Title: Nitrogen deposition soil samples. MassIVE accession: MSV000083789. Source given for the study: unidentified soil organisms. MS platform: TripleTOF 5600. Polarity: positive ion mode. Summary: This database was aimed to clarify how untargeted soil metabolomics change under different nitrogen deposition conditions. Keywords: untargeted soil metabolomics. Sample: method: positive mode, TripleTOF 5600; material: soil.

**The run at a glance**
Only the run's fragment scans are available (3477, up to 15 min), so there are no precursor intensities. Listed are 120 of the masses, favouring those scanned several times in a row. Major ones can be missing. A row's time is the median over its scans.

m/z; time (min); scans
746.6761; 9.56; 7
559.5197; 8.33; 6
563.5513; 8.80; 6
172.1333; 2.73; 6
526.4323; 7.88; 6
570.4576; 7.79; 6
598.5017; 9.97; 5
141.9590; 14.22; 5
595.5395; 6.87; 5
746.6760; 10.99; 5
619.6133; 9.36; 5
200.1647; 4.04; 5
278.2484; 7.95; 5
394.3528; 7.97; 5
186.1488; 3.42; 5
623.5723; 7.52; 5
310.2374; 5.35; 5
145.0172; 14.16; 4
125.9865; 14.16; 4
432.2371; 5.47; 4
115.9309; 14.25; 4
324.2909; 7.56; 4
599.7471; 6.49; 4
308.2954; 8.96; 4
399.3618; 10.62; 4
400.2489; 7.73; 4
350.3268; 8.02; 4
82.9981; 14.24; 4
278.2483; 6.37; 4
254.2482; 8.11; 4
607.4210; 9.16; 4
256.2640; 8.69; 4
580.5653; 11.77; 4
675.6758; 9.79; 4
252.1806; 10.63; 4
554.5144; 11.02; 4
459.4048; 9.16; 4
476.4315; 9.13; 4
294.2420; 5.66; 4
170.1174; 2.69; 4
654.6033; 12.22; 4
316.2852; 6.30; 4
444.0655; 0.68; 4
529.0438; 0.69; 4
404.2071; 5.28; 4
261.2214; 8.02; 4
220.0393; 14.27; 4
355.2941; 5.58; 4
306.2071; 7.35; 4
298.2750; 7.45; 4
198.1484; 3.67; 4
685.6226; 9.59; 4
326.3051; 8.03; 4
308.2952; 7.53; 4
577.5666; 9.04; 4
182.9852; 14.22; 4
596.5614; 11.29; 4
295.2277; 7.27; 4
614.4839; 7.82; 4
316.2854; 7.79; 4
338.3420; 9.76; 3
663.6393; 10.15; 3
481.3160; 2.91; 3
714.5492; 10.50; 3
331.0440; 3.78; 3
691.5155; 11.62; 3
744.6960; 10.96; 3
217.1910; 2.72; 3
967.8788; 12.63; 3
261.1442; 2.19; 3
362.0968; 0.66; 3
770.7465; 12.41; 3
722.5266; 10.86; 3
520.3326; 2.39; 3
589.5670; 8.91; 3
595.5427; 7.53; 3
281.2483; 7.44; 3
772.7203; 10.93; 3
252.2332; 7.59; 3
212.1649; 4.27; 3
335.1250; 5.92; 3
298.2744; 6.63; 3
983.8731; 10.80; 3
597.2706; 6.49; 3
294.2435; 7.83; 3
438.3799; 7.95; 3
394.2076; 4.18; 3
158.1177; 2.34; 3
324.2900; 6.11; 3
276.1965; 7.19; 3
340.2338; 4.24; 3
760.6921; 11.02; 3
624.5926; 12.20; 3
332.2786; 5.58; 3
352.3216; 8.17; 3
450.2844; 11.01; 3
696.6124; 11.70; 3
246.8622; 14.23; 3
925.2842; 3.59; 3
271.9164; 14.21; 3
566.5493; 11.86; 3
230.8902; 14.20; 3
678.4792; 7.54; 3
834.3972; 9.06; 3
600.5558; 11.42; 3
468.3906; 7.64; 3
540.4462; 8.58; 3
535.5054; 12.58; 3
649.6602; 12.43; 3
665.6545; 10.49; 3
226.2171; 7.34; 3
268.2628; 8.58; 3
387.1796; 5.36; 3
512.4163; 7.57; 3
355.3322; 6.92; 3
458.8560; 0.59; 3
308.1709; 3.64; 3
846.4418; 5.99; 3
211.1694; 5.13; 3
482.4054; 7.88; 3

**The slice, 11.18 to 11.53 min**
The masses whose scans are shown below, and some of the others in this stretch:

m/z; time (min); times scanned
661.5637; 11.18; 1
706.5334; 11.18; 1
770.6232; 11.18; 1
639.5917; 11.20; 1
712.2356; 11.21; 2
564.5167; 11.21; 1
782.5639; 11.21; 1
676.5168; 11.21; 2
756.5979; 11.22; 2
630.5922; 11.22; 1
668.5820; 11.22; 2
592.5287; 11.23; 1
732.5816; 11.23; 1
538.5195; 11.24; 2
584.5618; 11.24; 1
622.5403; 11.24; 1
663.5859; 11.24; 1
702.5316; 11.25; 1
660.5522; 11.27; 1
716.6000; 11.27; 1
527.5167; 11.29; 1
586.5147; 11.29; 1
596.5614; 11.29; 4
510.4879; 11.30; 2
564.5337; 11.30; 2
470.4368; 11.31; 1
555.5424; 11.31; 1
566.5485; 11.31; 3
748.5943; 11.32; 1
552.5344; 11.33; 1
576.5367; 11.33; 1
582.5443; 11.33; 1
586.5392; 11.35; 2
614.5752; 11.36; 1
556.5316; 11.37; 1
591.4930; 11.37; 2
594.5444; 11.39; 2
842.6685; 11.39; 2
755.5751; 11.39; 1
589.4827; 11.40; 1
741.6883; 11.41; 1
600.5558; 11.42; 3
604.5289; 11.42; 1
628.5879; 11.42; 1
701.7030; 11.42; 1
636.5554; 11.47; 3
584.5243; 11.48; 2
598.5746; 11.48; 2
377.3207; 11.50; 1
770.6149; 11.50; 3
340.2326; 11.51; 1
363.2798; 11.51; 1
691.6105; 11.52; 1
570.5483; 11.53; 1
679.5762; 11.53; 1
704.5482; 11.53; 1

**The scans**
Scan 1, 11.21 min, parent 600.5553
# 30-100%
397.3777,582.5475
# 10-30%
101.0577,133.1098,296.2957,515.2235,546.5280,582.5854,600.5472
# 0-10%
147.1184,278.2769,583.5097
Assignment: Tentatively the lipid Cer 36:0;O4 (C36H73NO5, [M+H]+).
Fragment ions:
- 296.2957 = C19H38NO+
- 546.5280 = C36H68NO2+ loss of 3 H2O
- 582.5475 = C36H72NO4+ loss of H2O

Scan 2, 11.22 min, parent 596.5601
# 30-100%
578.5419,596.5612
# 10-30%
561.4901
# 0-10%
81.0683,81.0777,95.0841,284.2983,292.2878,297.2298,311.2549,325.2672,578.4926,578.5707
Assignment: Ion formula C37H74NO4+; adduct and structure open.

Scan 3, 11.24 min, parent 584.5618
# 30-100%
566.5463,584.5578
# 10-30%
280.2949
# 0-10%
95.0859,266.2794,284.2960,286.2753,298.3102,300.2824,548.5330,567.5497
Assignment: Tentatively the lipid Cer 36:0;O3 (C36H73NO4, [M+H]+).
Fragment ions:
- 284.2960 = C18H38NO+
- 298.3102 = C19H40NO+
- 566.5463 = C36H72NO3+ loss of H2O
- 584.5578 = precursor

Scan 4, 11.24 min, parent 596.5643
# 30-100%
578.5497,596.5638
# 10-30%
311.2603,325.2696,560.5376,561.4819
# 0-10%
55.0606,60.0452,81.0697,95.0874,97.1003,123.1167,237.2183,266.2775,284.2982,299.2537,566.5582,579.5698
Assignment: Ion C37H74NO4+, likely [M+H]+ of C37H73NO4; structure open. This scan alone may not settle the call.
Fragment ions:
- 311.2603 = C19H35O3+
- 560.5376 = C37H70NO2+ loss of 2 H2O
- 578.5497 = C37H72NO3+ loss of H2O
- 596.5638 = precursor

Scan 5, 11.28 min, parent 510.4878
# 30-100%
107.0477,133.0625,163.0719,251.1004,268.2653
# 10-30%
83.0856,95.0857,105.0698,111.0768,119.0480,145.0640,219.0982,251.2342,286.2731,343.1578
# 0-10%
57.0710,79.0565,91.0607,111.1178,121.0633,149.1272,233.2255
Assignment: Ion C32H64NO3+, likely [M+H]+ of C32H63NO3; structure open.
Fragment ions:
- 57.0710 = C4H9+
- 83.0856 = C6H11+
- 95.0857 = C7H11+
- 105.0698 = C8H9+
- 107.0477 = C7H7O+
- 111.1178 = C8H15+
- 119.0480 = C8H7O+
- 233.2255 = C17H29+
- 268.2653 = C17H34NO+
- 286.2731 = C17H36NO2+

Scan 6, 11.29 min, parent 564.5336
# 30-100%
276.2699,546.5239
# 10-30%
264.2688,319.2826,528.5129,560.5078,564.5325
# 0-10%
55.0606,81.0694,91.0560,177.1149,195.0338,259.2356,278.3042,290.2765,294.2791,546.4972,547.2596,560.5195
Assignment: Tentatively the lipid Cer 36:2;O2 (C36H69NO3, [M+H]+).
Fragment ions:
- 81.0694 = C6H9+
- 264.2688 = C18H34N+
- 276.2699 = C19H34N+
- 294.2791 = C19H36NO+
- 528.5129 = C36H66NO+ loss of 2 H2O
- 546.5239 = C36H68NO2+ loss of H2O
- 564.5325 = precursor

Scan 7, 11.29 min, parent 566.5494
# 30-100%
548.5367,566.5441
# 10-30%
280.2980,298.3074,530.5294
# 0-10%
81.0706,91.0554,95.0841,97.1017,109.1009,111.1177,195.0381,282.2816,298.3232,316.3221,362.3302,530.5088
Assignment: Comes out with scan 3, and together they fit one molecule, C36H73NO4, as [M+H]+ there and [M+H-H2O]+ here. So this ion is probably C36H72NO3+.
Fragment ions:
- 81.0706 = C6H9+
- 95.0841 = C7H11+
- 97.1017 = C7H13+
- 109.1009 = C8H13+
- 111.1177 = C8H15+
- 280.2980 = C19H38N+
- 316.3221 = C19H42NO2+
- 530.5294 = C36H68NO+ loss of 2 H2O
- 548.5367 = C36H70NO2+ loss of H2O

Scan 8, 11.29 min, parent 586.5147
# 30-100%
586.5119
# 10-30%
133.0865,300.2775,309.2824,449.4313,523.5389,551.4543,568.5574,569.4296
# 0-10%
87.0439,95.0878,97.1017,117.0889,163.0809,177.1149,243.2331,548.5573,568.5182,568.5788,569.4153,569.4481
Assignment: Elutes with scan 6, and the two masses fit one molecule, C36H69NO3, as [M+H]+ there and [M+Na]+ here. That would make the ion C36H69NNaO3+.

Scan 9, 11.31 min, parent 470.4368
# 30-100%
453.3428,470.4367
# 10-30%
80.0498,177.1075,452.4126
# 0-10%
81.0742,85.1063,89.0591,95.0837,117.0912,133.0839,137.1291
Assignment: By mass alone: 89.0591 C4H9O2+, 80.0498 C5H6N+.

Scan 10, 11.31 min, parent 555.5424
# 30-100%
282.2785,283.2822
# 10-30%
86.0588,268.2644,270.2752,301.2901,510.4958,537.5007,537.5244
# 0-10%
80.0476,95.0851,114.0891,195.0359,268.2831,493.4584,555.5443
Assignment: Tentative composition C34H71N2O3+. This ion alone may not settle the call.

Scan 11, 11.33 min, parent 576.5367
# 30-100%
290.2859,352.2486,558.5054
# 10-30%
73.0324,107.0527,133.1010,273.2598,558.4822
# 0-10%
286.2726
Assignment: Probably Cer 37:3;O2, C37H69NO3, as [M+H]+.
Fragment ions:
- 133.1010 = C10H13+
- 273.2598 = C20H33+
- 286.2726 = C17H36NO2+
- 290.2859 = C20H36N+

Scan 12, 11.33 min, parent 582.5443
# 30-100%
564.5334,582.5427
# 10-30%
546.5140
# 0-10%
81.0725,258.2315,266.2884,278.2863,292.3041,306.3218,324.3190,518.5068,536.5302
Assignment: Mass differences fit H2O to 564.5334. Ranked ion formulas (unconfirmed): C36H72NO4+, score 0.95. Top candidate: [M+H]+ of C36H71NO4. Assuming C36H72NO4+: fragments: 564.5334 C36H70NO3+, 278.2863 C19H36N+.

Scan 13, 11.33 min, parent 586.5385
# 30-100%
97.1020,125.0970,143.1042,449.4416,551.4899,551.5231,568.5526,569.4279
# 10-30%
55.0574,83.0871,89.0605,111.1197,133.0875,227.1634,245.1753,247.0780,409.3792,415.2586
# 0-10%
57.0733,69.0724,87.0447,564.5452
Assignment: Tentative composition C35H72NO5+. This scan alone may not settle the call.

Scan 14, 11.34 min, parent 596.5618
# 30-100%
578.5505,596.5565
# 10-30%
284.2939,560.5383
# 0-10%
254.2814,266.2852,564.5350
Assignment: Ion C37H74NO4+, likely [M+H]+ of C37H73NO4; structure open. Likely class: Sphingolipids.
Fragment ions:
- 266.2852 = C18H36N+
- 284.2939 = C18H38NO+
- 560.5383 = C37H70NO2+ loss of 2 H2O
- 564.5350 = C36H70NO3+ loss of CH4O
- 578.5505 = C37H72NO3+ loss of H2O
- 596.5565 = precursor

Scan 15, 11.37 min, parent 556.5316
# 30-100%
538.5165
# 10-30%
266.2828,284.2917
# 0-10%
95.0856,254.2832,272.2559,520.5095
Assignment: Ion formula C34H70NO4+; adduct and structure open. Likely class: Sphingolipids.
Fragment ions:
- 254.2832 = C17H36N+
- 266.2828 = C18H36N+
- 520.5095 = C34H66NO2+ loss of 2 H2O
- 538.5165 = C34H68NO3+ loss of H2O

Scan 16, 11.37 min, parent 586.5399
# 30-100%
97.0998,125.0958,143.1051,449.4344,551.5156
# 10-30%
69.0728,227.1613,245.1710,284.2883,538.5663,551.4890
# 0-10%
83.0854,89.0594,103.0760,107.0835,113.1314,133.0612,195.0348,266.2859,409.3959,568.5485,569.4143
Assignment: Tentative composition C35H72NO5+. This scan alone may not settle the call. Some main peaks are unassigned, so the spectrum may be mixed.

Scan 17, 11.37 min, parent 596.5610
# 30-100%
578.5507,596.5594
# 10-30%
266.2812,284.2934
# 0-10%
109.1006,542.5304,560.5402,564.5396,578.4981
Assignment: Ion C37H74NO4+, likely [M+H]+ of C37H73NO4; structure open. Likely class: Sphingolipids.
Fragment ions:
- 284.2934 = C18H38NO+
- 560.5402 = C37H70NO2+ loss of 2 H2O
- 578.5507 = C37H72NO3+ loss of H2O
- 596.5594 = precursor

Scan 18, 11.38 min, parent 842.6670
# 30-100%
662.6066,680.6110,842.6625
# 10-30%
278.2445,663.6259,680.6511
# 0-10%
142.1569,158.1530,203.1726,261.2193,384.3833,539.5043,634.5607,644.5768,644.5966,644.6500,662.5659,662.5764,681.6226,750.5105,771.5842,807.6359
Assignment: Ion C48H92NO10+, likely [M+H]+ of C48H91NO10; structure open. Likely class: Sphingolipids.
Fragment ions:
- 158.1530 = C9H20NO+
- 261.2193 = C18H29O+
- 644.5966 = C42H78NO3+ loss of C6H14O7
- 662.6066 = C42H80NO4+ loss of C6H12O6
- 663.6259 = C43H83O4+ loss of C5H9NO6
- 680.6511 = C43H86NO4+ loss of C5H6O6
- 807.6359 = C48H87O9+ loss of H2O + NH3

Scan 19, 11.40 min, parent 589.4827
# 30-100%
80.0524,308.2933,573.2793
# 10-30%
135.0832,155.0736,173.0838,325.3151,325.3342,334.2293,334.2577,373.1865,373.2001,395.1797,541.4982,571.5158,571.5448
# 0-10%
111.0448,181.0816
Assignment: Tentative composition C35H66NaO5+. This ion alone may not settle the call.

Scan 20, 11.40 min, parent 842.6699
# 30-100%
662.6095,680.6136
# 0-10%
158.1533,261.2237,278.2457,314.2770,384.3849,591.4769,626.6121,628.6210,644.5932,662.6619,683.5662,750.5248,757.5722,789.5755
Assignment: Ion C48H92NO10+, likely [M+H]+ of C48H91NO10; structure open. Likely class: Sphingolipids.
Fragment ions:
- 261.2237 = C18H29O+
- 278.2457 = C18H32NO+
- 626.6121 = C39H80NO4+
- 644.5932 = C42H78NO3+ loss of C6H14O7
- 662.6095 = C42H80NO4+ loss of C6H12O6
- 662.6619 = C47H84N+

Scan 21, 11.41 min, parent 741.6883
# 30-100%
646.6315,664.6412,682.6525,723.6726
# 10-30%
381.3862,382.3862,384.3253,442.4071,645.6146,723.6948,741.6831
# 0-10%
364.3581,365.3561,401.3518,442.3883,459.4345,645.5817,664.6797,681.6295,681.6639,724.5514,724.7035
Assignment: Tentative composition C48H89N2O3+.
Fragment ions:
- 364.3581 = C24H46NO+
- 381.3862 = C24H49N2O+
- 384.3253 = C26H42NO+
- 401.3518 = C26H45N2O+
- 442.4071 = C30H52NO+
- 646.6315 = C46H80N+
- 664.6412 = C46H82NO+ loss of C2H7NO2
- 664.6797 = C47H86N+ loss of CH3NO3
- 681.6295 = C45H81N2O2+ loss of C3H8O
- 681.6639 = C46H85N2O+ loss of C2H4O2
- 682.6525 = C46H84NO2+ loss of C2H5NO
- 723.6726 = C48H87N2O2+ loss of H2O
- 741.6831 = precursor

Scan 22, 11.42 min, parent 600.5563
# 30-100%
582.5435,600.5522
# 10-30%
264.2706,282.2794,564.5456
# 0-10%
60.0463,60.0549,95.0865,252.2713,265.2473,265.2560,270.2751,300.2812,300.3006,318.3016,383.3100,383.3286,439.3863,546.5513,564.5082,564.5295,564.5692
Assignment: Ion C36H74NO5+, likely [M+H]+ of C36H73NO5; structure open. Likely class: Sphingolipids.
Fragment ions:
- 264.2706 = C18H34N+
- 282.2794 = C18H36NO+
- 582.5435 = C36H72NO4+ loss of H2O
- 600.5522 = precursor

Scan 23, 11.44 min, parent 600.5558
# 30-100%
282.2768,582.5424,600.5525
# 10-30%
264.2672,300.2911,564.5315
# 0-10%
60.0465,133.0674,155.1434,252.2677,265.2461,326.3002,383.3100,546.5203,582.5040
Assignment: Ion C36H74NO5+, likely [M+H]+ of C36H73NO5; structure open. Likely class: Sphingolipids.
Fragment ions:
- 264.2672 = C18H34N+
- 282.2768 = C18H36NO+
- 300.2911 = C18H38NO2+
- 546.5203 = C36H68NO2+ loss of 3 H2O
- 564.5315 = C36H70NO3+ loss of 2 H2O
- 582.5424 = C36H72NO4+ loss of H2O
- 600.5525 = precursor

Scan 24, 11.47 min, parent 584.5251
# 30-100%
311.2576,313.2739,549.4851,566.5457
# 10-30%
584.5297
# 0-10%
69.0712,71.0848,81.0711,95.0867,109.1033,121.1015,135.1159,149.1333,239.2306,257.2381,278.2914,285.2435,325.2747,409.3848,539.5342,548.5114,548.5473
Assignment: The fragments point to diacylglycerol: DG 16:0_16:1, C35H66O5, [M+NH4]+.
Fragment ions:
- 95.0867 = C7H11+
- 285.2435 = C17H33O3+
- 311.2576 = C19H35O3+
- 313.2739 = C19H37O3+
- 325.2747 = C20H37O3+
- 549.4851 = C35H65O4+ loss of H2O + NH3
- 584.5297 = precursor

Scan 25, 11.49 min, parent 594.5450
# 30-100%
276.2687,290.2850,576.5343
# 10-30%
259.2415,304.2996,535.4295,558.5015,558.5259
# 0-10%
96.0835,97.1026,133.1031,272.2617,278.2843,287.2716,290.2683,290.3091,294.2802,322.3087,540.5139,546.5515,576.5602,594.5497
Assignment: Ion C37H72NO4+, likely [M+H]+ of C37H71NO4; structure open.
Fragment ions:
- 97.1026 = C7H13+
- 259.2415 = C19H31+
- 276.2687 = C19H34N+
- 278.2843 = C19H36N+
- 290.2683 = C16H36NO3+
- 290.2850 = C20H36N+
- 304.2996 = C21H38N+
- 322.3087 = C21H40NO+
- 540.5139 = C37H66NO+ loss of 3 H2O
- 558.5259 = C37H68NO2+ loss of 2 H2O
- 576.5343 = C37H70NO3+ loss of H2O
- 594.5497 = precursor

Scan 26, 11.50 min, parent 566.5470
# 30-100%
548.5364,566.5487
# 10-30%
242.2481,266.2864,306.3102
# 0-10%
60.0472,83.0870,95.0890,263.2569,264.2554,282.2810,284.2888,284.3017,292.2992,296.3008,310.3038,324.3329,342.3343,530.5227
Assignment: This mass peaks at the same time as that of scan 3, and the two masses fit one molecule, C36H73NO4, as [M+H]+ there and [M+H-H2O]+ here. From this scan alone: Tentatively the lipid Cer 36:1;O2 (C36H71NO3, [M+H]+). This scan alone may not settle the call.
Fragment ions:
- 242.2481 = C15H32NO+
- 266.2864 = C18H36N+
- 292.2992 = C20H38N+
- 548.5364 = C36H70NO2+ loss of H2O
- 566.5487 = precursor

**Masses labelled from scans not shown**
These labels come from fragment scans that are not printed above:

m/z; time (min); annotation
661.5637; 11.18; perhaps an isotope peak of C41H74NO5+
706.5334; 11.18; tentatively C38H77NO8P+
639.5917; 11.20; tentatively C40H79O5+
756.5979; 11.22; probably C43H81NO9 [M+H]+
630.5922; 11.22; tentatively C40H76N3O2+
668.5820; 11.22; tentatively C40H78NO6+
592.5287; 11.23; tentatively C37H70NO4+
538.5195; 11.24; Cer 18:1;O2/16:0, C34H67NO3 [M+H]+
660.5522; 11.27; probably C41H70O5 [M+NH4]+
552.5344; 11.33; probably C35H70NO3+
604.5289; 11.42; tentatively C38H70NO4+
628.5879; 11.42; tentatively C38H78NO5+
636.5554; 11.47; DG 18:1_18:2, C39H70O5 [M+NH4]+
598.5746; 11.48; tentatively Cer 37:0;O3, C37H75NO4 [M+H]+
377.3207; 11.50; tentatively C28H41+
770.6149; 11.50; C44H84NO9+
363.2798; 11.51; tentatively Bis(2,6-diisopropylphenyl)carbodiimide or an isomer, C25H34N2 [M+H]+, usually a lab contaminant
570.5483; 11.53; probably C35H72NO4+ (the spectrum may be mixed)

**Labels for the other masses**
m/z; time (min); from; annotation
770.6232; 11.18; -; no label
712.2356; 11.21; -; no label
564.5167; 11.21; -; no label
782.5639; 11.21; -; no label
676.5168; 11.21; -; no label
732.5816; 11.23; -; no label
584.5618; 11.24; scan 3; tentatively Cer 36:0;O3, C36H73NO4 [M+H]+
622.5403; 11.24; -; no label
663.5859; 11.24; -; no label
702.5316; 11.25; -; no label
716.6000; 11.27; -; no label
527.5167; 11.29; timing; probably [M+NH4]+ of the molecule that gives 510.4879 (C32H63NO3)
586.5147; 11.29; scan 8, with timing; probably [M+Na]+ of the molecule that gives 564.5337 (tentatively Cer 36:2;O2)
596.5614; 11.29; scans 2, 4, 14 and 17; probably C37H73NO4 [M+H]+
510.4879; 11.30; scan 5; probably C32H63NO3 [M+H]+
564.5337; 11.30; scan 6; tentatively Cer 36:2;O2, C36H69NO3 [M+H]+
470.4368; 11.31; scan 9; no label
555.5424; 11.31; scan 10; tentatively C34H71N2O3+
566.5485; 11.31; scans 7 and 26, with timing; tentatively Cer 36:1;O2, C36H71NO3 [M+H]+, though it may just be [M+H-H2O]+ of the molecule that gives 584.5618 (tentatively Cer 36:0;O3)
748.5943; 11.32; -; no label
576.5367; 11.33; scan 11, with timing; likely Cer 37:3;O2, C37H69NO3 [M+H]+, though it may just be [M+H-H2O]+ of the molecule that gives 594.5444 (C37H71NO4)
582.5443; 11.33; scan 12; no label
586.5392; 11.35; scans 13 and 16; tentatively C35H72NO5+
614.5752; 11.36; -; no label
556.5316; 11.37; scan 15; C34H70NO4+
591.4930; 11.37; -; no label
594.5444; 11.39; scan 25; probably C37H71NO4 [M+H]+
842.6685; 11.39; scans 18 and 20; probably C48H91NO10 [M+H]+
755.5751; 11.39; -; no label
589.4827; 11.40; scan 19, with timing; probably [M+Na]+ of the molecule that gives 584.5243 (DG 16:0_16:1)
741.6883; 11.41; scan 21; tentatively C48H89N2O3+
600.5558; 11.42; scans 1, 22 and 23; tentatively Cer 36:0;O4, C36H73NO5 [M+H]+
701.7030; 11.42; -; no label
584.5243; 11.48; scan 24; DG 16:0_16:1, C35H66O5 [M+NH4]+
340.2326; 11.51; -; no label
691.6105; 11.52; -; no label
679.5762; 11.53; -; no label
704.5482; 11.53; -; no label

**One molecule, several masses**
- At 11.30 min, 2 masses probably come from one molecule, C32H63NO3: 510.4879 [M+H]+ and 527.5167 [M+NH4]+.
- At 11.30 min, 2 masses probably come from one molecule, tentatively Cer 36:2;O2 (C36H69NO3): 564.5337 [M+H]+ and 586.5147 [M+Na]+.
- At 11.48 min, 2 masses probably come from one molecule, DG 16:0_16:1 (C35H66O5): 584.5243 [M+NH4]+ and 589.4827 [M+Na]+.